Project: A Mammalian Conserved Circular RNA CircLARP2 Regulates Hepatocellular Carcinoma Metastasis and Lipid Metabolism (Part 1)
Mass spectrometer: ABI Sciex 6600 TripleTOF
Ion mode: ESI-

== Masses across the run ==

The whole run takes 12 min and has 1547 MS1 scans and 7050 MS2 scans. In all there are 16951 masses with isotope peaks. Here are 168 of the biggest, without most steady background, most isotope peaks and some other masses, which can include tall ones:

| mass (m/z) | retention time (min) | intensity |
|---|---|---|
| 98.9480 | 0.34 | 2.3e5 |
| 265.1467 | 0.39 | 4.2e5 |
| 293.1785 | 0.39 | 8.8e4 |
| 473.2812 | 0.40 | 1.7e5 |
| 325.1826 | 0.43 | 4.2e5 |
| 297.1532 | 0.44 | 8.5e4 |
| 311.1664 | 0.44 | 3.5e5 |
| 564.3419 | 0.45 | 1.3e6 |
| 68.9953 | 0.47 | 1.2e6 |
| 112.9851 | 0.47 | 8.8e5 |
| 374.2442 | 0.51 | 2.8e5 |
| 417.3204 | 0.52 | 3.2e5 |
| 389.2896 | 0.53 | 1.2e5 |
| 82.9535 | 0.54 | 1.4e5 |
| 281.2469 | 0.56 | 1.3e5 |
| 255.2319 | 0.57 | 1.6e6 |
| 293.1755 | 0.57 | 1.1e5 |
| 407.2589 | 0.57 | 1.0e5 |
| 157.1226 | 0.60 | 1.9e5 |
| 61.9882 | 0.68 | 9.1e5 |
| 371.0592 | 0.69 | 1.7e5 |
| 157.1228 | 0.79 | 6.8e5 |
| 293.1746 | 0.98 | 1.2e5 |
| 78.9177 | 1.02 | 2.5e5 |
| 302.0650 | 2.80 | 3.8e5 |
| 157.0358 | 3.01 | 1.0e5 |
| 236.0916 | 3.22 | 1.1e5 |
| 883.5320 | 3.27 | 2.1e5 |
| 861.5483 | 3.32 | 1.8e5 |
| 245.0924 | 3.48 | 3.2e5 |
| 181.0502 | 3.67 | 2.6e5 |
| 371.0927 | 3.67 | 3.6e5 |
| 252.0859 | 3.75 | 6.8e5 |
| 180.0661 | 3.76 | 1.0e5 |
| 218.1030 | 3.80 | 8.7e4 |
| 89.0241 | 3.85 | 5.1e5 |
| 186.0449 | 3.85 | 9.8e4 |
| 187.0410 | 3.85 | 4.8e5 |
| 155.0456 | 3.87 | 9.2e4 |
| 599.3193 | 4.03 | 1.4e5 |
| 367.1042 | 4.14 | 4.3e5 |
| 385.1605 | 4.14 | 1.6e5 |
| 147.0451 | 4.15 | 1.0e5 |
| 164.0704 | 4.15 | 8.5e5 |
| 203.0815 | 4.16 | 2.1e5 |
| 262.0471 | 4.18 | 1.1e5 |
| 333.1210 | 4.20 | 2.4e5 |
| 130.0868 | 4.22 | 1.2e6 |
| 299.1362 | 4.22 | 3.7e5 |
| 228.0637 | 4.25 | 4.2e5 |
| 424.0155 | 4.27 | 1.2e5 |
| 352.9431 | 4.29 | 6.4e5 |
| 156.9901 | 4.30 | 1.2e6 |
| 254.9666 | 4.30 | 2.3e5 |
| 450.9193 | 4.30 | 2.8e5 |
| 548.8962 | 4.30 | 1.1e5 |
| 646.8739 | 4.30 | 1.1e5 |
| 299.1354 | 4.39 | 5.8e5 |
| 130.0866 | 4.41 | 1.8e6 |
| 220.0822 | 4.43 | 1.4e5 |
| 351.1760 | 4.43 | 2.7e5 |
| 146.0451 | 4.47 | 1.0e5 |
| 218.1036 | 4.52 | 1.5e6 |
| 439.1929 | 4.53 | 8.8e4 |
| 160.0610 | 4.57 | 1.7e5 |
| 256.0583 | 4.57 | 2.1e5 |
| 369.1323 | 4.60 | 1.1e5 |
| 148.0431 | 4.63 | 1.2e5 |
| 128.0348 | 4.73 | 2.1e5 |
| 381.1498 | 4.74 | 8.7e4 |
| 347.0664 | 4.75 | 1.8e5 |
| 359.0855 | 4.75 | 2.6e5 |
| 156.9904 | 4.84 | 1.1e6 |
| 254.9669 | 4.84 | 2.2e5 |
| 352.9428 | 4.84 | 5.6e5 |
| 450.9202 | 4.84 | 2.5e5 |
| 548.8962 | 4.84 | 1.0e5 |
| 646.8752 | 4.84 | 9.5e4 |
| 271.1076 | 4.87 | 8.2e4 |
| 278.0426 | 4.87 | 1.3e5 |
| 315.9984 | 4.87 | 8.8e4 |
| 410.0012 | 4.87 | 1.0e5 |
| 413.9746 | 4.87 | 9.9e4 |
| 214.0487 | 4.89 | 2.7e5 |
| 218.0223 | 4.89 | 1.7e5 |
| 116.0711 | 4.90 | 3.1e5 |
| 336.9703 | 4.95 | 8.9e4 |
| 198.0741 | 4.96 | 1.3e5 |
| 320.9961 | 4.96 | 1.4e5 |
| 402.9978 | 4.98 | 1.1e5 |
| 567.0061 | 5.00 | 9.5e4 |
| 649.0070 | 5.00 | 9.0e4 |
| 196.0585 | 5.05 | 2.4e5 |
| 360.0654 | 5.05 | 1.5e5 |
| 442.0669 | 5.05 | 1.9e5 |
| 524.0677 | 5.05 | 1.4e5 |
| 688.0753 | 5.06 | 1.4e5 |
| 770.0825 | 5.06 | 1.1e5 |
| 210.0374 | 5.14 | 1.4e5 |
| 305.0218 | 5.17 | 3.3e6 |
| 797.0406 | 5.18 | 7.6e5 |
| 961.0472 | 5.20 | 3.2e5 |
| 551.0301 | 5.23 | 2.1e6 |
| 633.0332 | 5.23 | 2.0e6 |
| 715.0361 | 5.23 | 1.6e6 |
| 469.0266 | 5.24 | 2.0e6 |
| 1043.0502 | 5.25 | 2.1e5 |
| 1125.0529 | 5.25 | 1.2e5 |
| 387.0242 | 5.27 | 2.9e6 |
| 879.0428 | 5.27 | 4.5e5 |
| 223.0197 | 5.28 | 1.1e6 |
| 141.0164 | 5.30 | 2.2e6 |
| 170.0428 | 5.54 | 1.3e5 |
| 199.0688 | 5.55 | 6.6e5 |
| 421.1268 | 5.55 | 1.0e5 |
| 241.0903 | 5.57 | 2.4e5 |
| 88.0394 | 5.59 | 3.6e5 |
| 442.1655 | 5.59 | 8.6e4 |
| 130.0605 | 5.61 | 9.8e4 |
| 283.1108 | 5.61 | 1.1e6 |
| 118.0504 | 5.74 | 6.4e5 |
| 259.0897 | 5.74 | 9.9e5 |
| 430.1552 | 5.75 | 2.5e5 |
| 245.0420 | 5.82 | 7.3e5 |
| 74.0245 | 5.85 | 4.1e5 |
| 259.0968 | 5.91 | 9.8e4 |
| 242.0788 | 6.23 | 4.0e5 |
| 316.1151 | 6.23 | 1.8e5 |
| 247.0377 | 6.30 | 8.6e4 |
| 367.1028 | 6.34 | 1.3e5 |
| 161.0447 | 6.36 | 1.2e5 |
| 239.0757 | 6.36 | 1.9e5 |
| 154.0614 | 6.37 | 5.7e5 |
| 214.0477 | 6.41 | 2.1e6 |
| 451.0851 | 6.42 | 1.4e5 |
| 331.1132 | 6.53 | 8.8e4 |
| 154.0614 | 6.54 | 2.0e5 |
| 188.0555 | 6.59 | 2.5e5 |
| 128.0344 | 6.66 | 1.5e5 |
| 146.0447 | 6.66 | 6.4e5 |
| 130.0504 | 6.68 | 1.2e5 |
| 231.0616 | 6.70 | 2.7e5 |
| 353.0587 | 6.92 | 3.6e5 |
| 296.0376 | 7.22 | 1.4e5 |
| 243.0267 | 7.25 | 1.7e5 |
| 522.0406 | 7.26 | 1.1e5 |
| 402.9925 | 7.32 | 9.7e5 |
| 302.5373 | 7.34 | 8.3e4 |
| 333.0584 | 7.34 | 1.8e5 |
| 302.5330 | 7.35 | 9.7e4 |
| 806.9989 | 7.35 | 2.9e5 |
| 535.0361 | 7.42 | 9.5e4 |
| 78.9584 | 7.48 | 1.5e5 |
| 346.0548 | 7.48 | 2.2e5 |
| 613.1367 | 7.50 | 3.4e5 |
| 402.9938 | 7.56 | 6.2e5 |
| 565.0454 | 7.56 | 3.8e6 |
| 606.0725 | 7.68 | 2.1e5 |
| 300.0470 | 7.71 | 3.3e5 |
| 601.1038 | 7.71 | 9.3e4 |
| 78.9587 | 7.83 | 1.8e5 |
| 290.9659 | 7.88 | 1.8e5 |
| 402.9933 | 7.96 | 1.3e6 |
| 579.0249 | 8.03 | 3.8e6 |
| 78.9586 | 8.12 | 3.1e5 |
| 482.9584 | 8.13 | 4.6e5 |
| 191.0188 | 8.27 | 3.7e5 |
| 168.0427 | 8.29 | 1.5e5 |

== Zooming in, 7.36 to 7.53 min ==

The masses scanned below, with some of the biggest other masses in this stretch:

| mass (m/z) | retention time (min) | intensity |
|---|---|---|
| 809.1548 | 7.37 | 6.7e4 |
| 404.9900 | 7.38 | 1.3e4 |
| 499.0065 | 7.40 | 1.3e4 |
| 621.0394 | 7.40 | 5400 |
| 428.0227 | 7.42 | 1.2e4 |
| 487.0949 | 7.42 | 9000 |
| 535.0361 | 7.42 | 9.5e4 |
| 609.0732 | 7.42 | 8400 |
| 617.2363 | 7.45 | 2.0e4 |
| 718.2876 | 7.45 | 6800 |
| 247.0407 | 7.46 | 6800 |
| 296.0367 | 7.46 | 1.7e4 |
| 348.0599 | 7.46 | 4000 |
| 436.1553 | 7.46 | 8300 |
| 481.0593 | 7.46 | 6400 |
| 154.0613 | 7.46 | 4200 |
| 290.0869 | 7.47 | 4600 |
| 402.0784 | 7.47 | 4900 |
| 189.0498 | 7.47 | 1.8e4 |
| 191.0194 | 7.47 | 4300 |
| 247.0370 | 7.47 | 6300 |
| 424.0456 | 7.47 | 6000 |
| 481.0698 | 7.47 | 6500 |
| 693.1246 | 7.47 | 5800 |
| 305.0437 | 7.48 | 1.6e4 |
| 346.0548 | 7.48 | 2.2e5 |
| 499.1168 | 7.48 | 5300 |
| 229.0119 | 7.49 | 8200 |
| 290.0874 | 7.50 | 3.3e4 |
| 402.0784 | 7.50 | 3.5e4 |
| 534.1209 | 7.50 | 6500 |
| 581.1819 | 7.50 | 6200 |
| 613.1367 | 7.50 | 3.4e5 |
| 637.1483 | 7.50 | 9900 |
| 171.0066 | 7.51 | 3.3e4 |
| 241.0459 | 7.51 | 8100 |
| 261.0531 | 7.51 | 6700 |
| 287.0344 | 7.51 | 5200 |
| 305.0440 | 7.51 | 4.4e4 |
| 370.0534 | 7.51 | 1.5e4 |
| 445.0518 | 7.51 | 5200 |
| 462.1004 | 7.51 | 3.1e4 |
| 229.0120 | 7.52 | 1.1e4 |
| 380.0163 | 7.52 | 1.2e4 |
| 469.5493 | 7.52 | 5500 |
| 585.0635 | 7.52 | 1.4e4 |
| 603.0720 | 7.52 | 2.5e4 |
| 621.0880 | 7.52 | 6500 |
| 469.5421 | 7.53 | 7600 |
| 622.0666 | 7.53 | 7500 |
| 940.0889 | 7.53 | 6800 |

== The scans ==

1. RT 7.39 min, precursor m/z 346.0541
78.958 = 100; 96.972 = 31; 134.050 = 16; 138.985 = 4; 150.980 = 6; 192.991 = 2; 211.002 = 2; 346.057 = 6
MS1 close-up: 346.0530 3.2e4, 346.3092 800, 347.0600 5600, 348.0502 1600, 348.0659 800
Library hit: adenosine 5'-monophosphate; C10H14N5O7P; [M-H]-; Nc1ncnc2c1ncn2C1OC(COP(=O)(O)O)C(O)C1O. Ambiguous: 3'-AMP (Nc1ncnc2c1ncn2C1OC(CO)C(OP(=O)(O)O)C1O) fits too. Class: Purine nucleotides.
Assigned peaks:
- 346.057 precursor
- 78.958 O3P-

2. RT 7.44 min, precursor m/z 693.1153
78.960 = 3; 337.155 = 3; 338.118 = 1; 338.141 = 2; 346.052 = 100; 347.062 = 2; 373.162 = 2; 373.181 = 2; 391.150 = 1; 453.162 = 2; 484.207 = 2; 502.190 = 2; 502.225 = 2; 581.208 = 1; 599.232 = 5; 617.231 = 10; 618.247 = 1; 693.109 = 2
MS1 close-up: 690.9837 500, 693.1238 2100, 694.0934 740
[2M-H]- of C10H14N5O7P, probably adenosine 5'-monophosphate, Nc1ncnc2c1ncn2C1OC(COP(=O)(O)O)C(O)C1O. Class: Purine nucleotides. This ion alone may not settle the call.

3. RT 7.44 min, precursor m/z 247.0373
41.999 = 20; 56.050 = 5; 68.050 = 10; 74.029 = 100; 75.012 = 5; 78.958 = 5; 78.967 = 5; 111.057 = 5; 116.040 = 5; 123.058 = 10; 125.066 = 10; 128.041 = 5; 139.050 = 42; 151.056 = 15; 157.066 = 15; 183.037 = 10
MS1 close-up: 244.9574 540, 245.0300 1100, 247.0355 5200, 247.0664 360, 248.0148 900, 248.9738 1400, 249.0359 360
Composition C8H11N2O5S-; not identified further. A better scan would help confirm this. Much of the strong signal is not assigned to this ion.

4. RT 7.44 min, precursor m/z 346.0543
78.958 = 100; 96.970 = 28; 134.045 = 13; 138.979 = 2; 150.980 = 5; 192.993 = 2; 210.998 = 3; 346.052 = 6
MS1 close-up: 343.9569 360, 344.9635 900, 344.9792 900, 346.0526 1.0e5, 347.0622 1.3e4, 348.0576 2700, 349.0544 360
C10H14N5O7P, seen as [M-H]-. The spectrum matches adenosine 5'-monophosphate, Nc1ncnc2c1ncn2C1OC(COP(=O)(O)O)C(O)C1O (MSI level 2). The isomer 3'-AMP (Nc1ncnc2c1ncn2C1OC(CO)C(OP(=O)(O)O)C1O) fits about as well.
Assigned peaks:
- 346.052 precursor
- 150.980 C3H4O5P-
- 134.045 C4H8NO4-
- 96.970 H2O4P-
- 78.958 O3P-

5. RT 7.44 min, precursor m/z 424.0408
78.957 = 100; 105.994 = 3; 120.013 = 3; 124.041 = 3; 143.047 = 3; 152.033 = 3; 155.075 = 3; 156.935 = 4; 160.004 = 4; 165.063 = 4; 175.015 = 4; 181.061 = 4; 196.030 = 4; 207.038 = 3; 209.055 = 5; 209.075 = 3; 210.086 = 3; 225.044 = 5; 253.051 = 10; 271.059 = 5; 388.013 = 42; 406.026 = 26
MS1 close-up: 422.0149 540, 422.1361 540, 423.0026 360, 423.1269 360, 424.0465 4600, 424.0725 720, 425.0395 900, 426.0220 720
Ion formula probably C11H16N5O9P2-. A better scan would help confirm this. Much of the strong signal is not assigned to this ion.

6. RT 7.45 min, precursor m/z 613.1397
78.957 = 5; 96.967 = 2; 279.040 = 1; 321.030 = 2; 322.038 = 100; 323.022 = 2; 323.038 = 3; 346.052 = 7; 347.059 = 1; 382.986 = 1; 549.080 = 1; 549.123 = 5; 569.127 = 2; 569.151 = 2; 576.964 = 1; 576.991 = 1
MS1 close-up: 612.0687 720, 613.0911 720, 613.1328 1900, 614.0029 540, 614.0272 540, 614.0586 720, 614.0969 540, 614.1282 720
[M-H]- of C20H31N4O16P, probably CMP-N-acetyl-beta-neuraminate, CC(=O)NC1C(O)CC(OP(=O)(O)OCC2OC(n3ccc(N)nc3=O)C(O)C2O)(C(=O)O)OC1C(O)C(O)CO.
Candidates for C20H31N4O16P [M-H]-, with the chance of each:
- CMP-N-acetyl-beta-neuraminate, CC(=O)NC1C(O)CC(OP(=O)(O)OCC2OC(n3ccc(N)nc3=O)C(O)C2O)(C(=O)O)OC1C(O)C(O)CO (0.73)
- something else (0.27)
Assigned peaks:
- 549.123 C19H26N4O13P- (loss of CH2O2 + H2O)

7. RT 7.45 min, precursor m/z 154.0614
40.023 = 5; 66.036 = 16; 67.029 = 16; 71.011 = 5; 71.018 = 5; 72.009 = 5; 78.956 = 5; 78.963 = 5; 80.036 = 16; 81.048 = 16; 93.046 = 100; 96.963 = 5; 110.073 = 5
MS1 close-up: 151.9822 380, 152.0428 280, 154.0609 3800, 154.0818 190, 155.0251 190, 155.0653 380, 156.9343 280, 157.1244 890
[M-H]- of histidine (C6H9N3O2); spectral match. NC(Cc1cnc[nH]1)C(=O)O.
Assigned peaks:
- 93.046 C5H5N2- (loss of CH3NO2)
- 72.009 C2H2NO2- (loss of C4H6N2)
- 67.029 C3H3N2- (loss of C3H5NO2)
- 66.036 C4H4N- (loss of C2H4N2O2)

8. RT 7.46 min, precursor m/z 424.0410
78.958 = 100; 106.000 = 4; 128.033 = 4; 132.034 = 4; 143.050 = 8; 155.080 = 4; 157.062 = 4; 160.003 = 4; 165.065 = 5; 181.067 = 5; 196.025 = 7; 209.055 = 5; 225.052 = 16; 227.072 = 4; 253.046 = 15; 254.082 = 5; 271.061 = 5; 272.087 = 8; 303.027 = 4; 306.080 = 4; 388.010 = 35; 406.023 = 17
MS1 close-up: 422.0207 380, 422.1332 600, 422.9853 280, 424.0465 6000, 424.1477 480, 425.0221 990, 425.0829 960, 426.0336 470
Ion formula probably C11H16N5O9P2-. A better scan would help confirm this.
Candidates for C11H17N5O9P2 [M-H]-, with the chance of each:
- CNc1ncnc2c1ncn2C1CC(OP(=O)(O)O)C(COP(=O)(O)O)O1 (0.27)
- Nc1ncnc2c1ncn2C1CC(COP(=O)(O)OP(=O)(O)O)C(O)C1O (0.06)
- something else (0.67)
Assigned peaks:
- 303.027 C5H13N4O7P2-
- 78.958 O3P-

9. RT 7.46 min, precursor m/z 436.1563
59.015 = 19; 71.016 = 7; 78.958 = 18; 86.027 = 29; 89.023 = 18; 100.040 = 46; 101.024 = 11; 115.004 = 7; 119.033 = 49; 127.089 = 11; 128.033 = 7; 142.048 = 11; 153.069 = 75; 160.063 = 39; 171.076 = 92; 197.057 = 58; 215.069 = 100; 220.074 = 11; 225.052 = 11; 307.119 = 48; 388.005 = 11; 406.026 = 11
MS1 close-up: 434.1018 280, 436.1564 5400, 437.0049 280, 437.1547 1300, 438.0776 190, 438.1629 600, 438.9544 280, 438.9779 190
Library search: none. No confident formula. Small ions: 127.089 C6H11N2O-, 115.004 C4H3O4-, 100.040 C4H6NO2-.

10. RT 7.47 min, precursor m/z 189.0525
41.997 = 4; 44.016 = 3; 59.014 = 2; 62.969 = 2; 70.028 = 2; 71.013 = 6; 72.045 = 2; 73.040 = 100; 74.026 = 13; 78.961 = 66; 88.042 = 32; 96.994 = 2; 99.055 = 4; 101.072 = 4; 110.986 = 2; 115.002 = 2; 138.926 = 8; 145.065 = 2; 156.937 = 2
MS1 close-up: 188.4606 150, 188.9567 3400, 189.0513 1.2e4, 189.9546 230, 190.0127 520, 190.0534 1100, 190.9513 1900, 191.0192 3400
Likely Glycyl-dl-aspartic acid, NCC(=O)NC(CC(=O)O)C(=O)O or a close isomer (C6H10N2O5, [M-H]-). Class: Carboxylic acids and derivatives.
Assigned peaks:
- 88.042 C3H6NO2-
- 74.026 C2H4NO2-
- 73.040 C2H5N2O-
- 71.013 C3H3O2-

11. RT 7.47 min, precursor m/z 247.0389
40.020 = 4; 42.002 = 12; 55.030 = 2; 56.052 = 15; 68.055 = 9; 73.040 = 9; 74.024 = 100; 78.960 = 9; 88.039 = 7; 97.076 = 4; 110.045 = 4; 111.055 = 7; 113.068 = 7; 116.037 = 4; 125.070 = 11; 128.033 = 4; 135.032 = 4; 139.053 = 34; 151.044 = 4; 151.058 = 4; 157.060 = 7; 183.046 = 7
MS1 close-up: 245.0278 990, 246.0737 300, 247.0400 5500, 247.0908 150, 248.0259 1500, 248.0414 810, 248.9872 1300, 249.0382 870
Likely formula C8H12N2O5S ([M-H]-, ion C8H11N2O5S-).
Assigned peaks:
- 157.060 C6H9N2O3- (loss of C2H2O2S)
- 151.044 C5H11O3S- (loss of C3N2O2)
- 116.037 C4H6NO3-
- 111.055 C5H7N2O-
- 110.045 C2H8NO4-
- 97.076 C5H9N2-
- 88.039 C3H6NO2-
- 74.024 C2H4NO2-
- 73.040 C2H5N2O-
- 56.052 C3H6N-
- 40.020 C2H2N-

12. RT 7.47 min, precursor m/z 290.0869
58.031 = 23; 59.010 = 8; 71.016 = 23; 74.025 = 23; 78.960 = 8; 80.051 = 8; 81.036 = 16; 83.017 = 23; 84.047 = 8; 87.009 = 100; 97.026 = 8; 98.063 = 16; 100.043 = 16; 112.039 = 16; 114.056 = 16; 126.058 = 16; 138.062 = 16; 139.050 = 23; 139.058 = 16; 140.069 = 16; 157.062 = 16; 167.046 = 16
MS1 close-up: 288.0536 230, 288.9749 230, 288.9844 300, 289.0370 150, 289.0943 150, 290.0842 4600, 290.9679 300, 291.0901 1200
Likely formula C11H17NO8 ([M-H]-, ion C11H16NO8-).
Candidates for C11H17NO8 [M-H]-, with the chance of each:
- 5-N-Acetyl-2-deoxy-2,3-didehydro-neuraminic acid, CC(=O)NC1C(O)C=C(C(=O)O)OC1C(O)C(O)CO (0.33)
- N-acetyl-2,7-anhydro-alpha-neuraminic acid, CC(=O)NC1C(O)CC2(C(=O)O)OC(C(O)CO)C1O2 (0.10)
- C=C(OC1C(O)C(CO)OC(O)C1NC(C)=O)C(=O)O (0.09)
- CC(=O)NC1C=C(C(=O)O)OC(C(O)C(O)CO)C1O (0.06)
- something else (0.42)
Assigned peaks:
- 114.056 C5H8NO2-
- 112.039 C5H6NO2-
- 87.009 C3H3O3-
- 81.036 C5H5O-
- 80.051 C5H6N-
- 74.025 C2H4NO2-
- 58.031 C2H4NO-

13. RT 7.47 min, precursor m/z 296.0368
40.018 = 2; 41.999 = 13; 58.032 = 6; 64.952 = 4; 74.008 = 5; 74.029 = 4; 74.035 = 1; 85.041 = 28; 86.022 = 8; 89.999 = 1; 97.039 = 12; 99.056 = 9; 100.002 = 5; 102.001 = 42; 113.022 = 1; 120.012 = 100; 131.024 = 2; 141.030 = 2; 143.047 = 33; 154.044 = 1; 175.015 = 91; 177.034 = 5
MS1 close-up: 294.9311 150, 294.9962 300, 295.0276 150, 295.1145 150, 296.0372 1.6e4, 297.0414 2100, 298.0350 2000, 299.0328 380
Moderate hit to Cystinylglycine, NC(CSSCC(N)C(=O)NCC(=O)O)C(=O)O; C8H15N3O5S2 as [M-H]-. The formula is firmer than the structure.
Assigned peaks:
- 177.034 C5H9N2O3S-
- 143.047 C5H7N2O3-
- 120.012 C3H6NO2S-
- 102.001 C3H4NOS-
- 85.041 C3H5N2O-
- 74.008 C2H4NS-

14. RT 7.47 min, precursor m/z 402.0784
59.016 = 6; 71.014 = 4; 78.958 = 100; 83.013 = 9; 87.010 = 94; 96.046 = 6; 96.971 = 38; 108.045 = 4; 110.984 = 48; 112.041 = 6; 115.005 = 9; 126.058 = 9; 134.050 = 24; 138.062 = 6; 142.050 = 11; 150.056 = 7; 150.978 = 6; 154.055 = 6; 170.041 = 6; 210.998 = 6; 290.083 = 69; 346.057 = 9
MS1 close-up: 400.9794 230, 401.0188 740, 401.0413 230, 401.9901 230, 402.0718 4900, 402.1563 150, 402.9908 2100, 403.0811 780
Likely formula C12H22NO12P ([M-H]-, ion C12H21NO12P-). Class: Organooxygen compounds.
Candidates for C12H22NO12P [M-H]-, with the chance of each:
- COP(=O)(O)OC1(C(=O)O)CC(O)C(NC(C)=O)C(C(O)C(O)CO)O1 (in silico) (0.11)
- something else (0.89)
Assigned peaks:
- 346.057 C9H17NO11P- (loss of C3H4O)
- 150.056 C8H8NO2-
- 142.050 C6H8NO3-
- 112.041 C5H6NO2-
- 110.984 CH4O4P-
- 108.045 C6H6NO-
- 96.971 H2O4P-
- 96.046 C5H6NO-
- 87.010 C3H3O3-
- 83.013 C4H3O2-
- 78.958 O3P-
- 71.014 C3H3O2-

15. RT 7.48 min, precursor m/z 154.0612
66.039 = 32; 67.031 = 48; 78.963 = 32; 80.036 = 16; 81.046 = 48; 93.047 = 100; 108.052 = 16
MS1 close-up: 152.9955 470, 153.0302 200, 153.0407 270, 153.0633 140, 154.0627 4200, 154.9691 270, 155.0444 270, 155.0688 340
Composition C6H8N3O2-; not identified further. Class: Carboxylic acids and derivatives.
Assigned peaks:
- 93.047 C5H5N2- (loss of CH3NO2)
- 81.046 C4H5N2- (loss of C2H3NO2)
- 67.031 C3H3N2- (loss of C3H5NO2)

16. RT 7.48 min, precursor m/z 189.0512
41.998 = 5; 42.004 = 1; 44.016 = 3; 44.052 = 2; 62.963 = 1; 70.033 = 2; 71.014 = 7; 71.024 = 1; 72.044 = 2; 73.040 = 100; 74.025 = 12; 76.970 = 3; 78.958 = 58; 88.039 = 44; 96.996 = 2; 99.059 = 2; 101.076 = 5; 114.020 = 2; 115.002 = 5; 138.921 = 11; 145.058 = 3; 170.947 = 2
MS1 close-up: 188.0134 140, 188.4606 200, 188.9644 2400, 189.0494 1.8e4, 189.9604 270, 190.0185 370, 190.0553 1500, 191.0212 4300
Likely Glycyl-dl-aspartic acid, NCC(=O)NC(CC(=O)O)C(=O)O or a close isomer (C6H10N2O5, [M-H]-). Class: Carboxylic acids and derivatives.
Assigned peaks:
- 88.039 C3H6NO2-
- 74.025 C2H4NO2-
- 73.040 C2H5N2O-
- 71.014 C3H3O2-
- 41.998 CNO-

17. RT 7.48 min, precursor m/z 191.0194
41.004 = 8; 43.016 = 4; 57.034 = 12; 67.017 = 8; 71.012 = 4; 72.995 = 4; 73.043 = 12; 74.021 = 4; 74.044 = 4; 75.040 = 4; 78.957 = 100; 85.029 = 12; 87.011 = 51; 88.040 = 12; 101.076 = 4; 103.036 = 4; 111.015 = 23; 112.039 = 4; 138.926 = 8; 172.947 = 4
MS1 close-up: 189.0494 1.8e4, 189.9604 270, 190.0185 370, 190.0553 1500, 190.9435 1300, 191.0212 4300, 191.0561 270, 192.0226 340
Composition C6H7O7-; not identified further. A better scan would help confirm this. Much of the strong signal is not assigned to this ion.

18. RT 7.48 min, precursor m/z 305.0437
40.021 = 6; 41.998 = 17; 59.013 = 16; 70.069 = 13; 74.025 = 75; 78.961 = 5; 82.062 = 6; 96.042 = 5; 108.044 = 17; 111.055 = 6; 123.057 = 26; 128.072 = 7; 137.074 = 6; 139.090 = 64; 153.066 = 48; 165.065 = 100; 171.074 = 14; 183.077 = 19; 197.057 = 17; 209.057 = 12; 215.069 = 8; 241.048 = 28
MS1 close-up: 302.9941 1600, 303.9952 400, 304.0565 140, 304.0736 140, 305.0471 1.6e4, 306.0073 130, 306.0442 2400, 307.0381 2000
Ion formula probably C10H13N2O7S-.
Assigned peaks:
- 215.069 C8H11N2O5- (loss of C2H2O2S)
- 209.057 C9H9N2O4- (loss of CH4O3S)
- 197.057 C8H9N2O4-
- 183.077 C8H11N2O3-
- 153.066 C7H9N2O2-
- 128.072 C6H10NO2-
- 123.057 C6H7N2O-
- 111.055 C5H7N2O-
- 74.025 C2H4NO2-
- 59.013 C2H3O2-
- 41.998 CNO-

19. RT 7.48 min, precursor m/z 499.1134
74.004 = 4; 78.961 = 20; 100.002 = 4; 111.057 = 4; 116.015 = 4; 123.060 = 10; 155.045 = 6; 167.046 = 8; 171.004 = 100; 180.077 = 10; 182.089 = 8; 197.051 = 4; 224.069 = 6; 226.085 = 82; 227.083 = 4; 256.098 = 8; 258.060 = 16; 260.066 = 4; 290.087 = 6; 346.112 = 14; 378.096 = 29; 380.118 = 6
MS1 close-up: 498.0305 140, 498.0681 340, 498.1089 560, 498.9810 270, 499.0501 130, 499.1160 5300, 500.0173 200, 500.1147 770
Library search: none. Ranked ion formulas (unconfirmed): C27H19N2O8- 0.10.

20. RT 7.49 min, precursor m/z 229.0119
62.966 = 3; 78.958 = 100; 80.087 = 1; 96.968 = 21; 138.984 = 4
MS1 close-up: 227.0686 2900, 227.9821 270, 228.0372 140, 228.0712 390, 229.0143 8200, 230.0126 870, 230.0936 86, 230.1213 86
Tentatively Ribose-5-phosphate, O=CC(O)C(O)C(O)COP(=O)(O)O (C5H11O8P, [M-H]-).
Candidates for C5H11O8P [M-H]-, with the chance of each:
- Ribose-5-phosphate, O=CC(O)C(O)C(O)COP(=O)(O)O (0.54)
- Ribose 5-phosphate, O=P(O)(O)OCC1OC(O)C(O)C1O (0.08)
- ribose 1-phosphate, O=P(O)(O)OC1OC(CO)C(O)C1O (0.06)
- something else (0.32)
Assigned peaks:
- 96.968 H2O4P-
- 78.958 O3P-

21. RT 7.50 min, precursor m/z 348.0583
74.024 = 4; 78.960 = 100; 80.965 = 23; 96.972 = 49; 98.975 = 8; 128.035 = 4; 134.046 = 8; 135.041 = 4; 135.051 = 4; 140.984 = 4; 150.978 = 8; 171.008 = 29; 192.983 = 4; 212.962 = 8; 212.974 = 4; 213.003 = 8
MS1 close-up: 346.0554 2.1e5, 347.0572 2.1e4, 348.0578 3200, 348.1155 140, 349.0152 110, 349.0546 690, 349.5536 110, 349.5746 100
Ion formula probably C11H15N3O8P-.
Candidates for C11H16N3O8P [M-H]-, with the chance of each:
- C=Cc1cn(C2OC(COP(=O)(O)O)C(O)C2O)c(=O)nc1N (in silico) (0.09)
- O=c1nc2c(cn1C1CC(O)C(COP(=O)(O)O)O1)CCON2 (0.04)
- something else (0.87)
Assigned peaks:
- 135.041 C3H7N2O4-
- 134.046 C4H8NO4-
- 128.035 C5H6NO3-
- 78.960 O3P-
- 74.024 C2H4NO2-

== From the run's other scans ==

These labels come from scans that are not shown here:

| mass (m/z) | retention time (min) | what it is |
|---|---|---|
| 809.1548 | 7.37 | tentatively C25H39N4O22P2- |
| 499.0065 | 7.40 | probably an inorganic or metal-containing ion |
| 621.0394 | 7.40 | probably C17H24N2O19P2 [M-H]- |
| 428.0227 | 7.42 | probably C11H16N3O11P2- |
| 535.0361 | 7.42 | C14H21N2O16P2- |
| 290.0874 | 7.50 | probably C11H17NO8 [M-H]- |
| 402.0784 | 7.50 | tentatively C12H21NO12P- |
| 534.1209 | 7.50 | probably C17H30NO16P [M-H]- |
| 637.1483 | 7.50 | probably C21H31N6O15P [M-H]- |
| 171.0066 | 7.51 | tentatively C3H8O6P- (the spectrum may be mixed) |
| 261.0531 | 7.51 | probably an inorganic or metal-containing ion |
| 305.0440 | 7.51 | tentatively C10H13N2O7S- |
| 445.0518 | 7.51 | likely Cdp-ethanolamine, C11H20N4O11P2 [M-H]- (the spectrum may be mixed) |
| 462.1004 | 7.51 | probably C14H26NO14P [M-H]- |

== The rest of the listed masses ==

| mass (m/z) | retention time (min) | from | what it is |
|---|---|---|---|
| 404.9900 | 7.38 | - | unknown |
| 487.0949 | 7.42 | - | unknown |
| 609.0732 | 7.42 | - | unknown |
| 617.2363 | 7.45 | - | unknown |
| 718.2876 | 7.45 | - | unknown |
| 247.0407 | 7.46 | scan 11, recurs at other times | probably C8H12N2O5S [M-H]- (perhaps background, or a peak's tail) |
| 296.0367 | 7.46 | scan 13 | tentatively Cystinylglycine or an isomer, C8H15N3O5S2 [M-H]- |
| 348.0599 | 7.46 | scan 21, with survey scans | probably an isotope peak of 346.0548, and not the ion that its scan alone suggests |
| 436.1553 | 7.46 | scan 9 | unknown |
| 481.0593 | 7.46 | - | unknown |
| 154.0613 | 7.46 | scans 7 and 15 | putatively histidine, C6H9N3O2 [M-H]- |
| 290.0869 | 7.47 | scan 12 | probably C11H17NO8 [M-H]- |
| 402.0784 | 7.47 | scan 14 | probably C12H22NO12P [M-H]- |
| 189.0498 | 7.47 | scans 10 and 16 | likely Glycyl-dl-aspartic acid or an isomer, C6H10N2O5 [M-H]- |
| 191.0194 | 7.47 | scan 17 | probably C6H7O7- (the spectrum may be mixed) |
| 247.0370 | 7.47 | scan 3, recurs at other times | probably C8H11N2O5S- (the spectrum may be mixed) (perhaps background, or a peak's tail) |
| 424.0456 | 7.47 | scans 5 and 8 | tentatively C11H16N5O9P2- (the spectrum may be mixed) |
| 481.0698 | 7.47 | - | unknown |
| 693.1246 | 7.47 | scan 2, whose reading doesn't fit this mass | unknown |
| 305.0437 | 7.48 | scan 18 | tentatively C10H13N2O7S- |
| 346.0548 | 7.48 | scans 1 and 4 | putatively adenosine 5'-monophosphate or an isomer, C10H14N5O7P [M-H]- |
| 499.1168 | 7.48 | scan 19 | unknown |
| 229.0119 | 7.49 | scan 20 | tentatively Ribose-5-phosphate, C5H11O8P [M-H]- |
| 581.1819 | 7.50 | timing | probably [2M-H]- of the molecule that gives 290.0874 (C11H17NO8) |
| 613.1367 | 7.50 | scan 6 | likely CMP-N-acetyl-beta-neuraminate, C20H31N4O16P [M-H]- |
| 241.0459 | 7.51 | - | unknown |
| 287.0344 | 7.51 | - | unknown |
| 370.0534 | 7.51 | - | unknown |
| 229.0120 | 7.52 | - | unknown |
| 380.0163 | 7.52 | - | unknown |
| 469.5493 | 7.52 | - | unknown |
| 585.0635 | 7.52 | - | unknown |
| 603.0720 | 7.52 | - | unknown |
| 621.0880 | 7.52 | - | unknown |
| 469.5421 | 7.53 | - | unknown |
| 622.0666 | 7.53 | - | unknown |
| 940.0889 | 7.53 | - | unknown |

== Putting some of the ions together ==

- At 7.50 min, 2 masses probably come from one molecule, C11H17NO8: 290.0874 [M-H]- and 581.1819 [2M-H]-.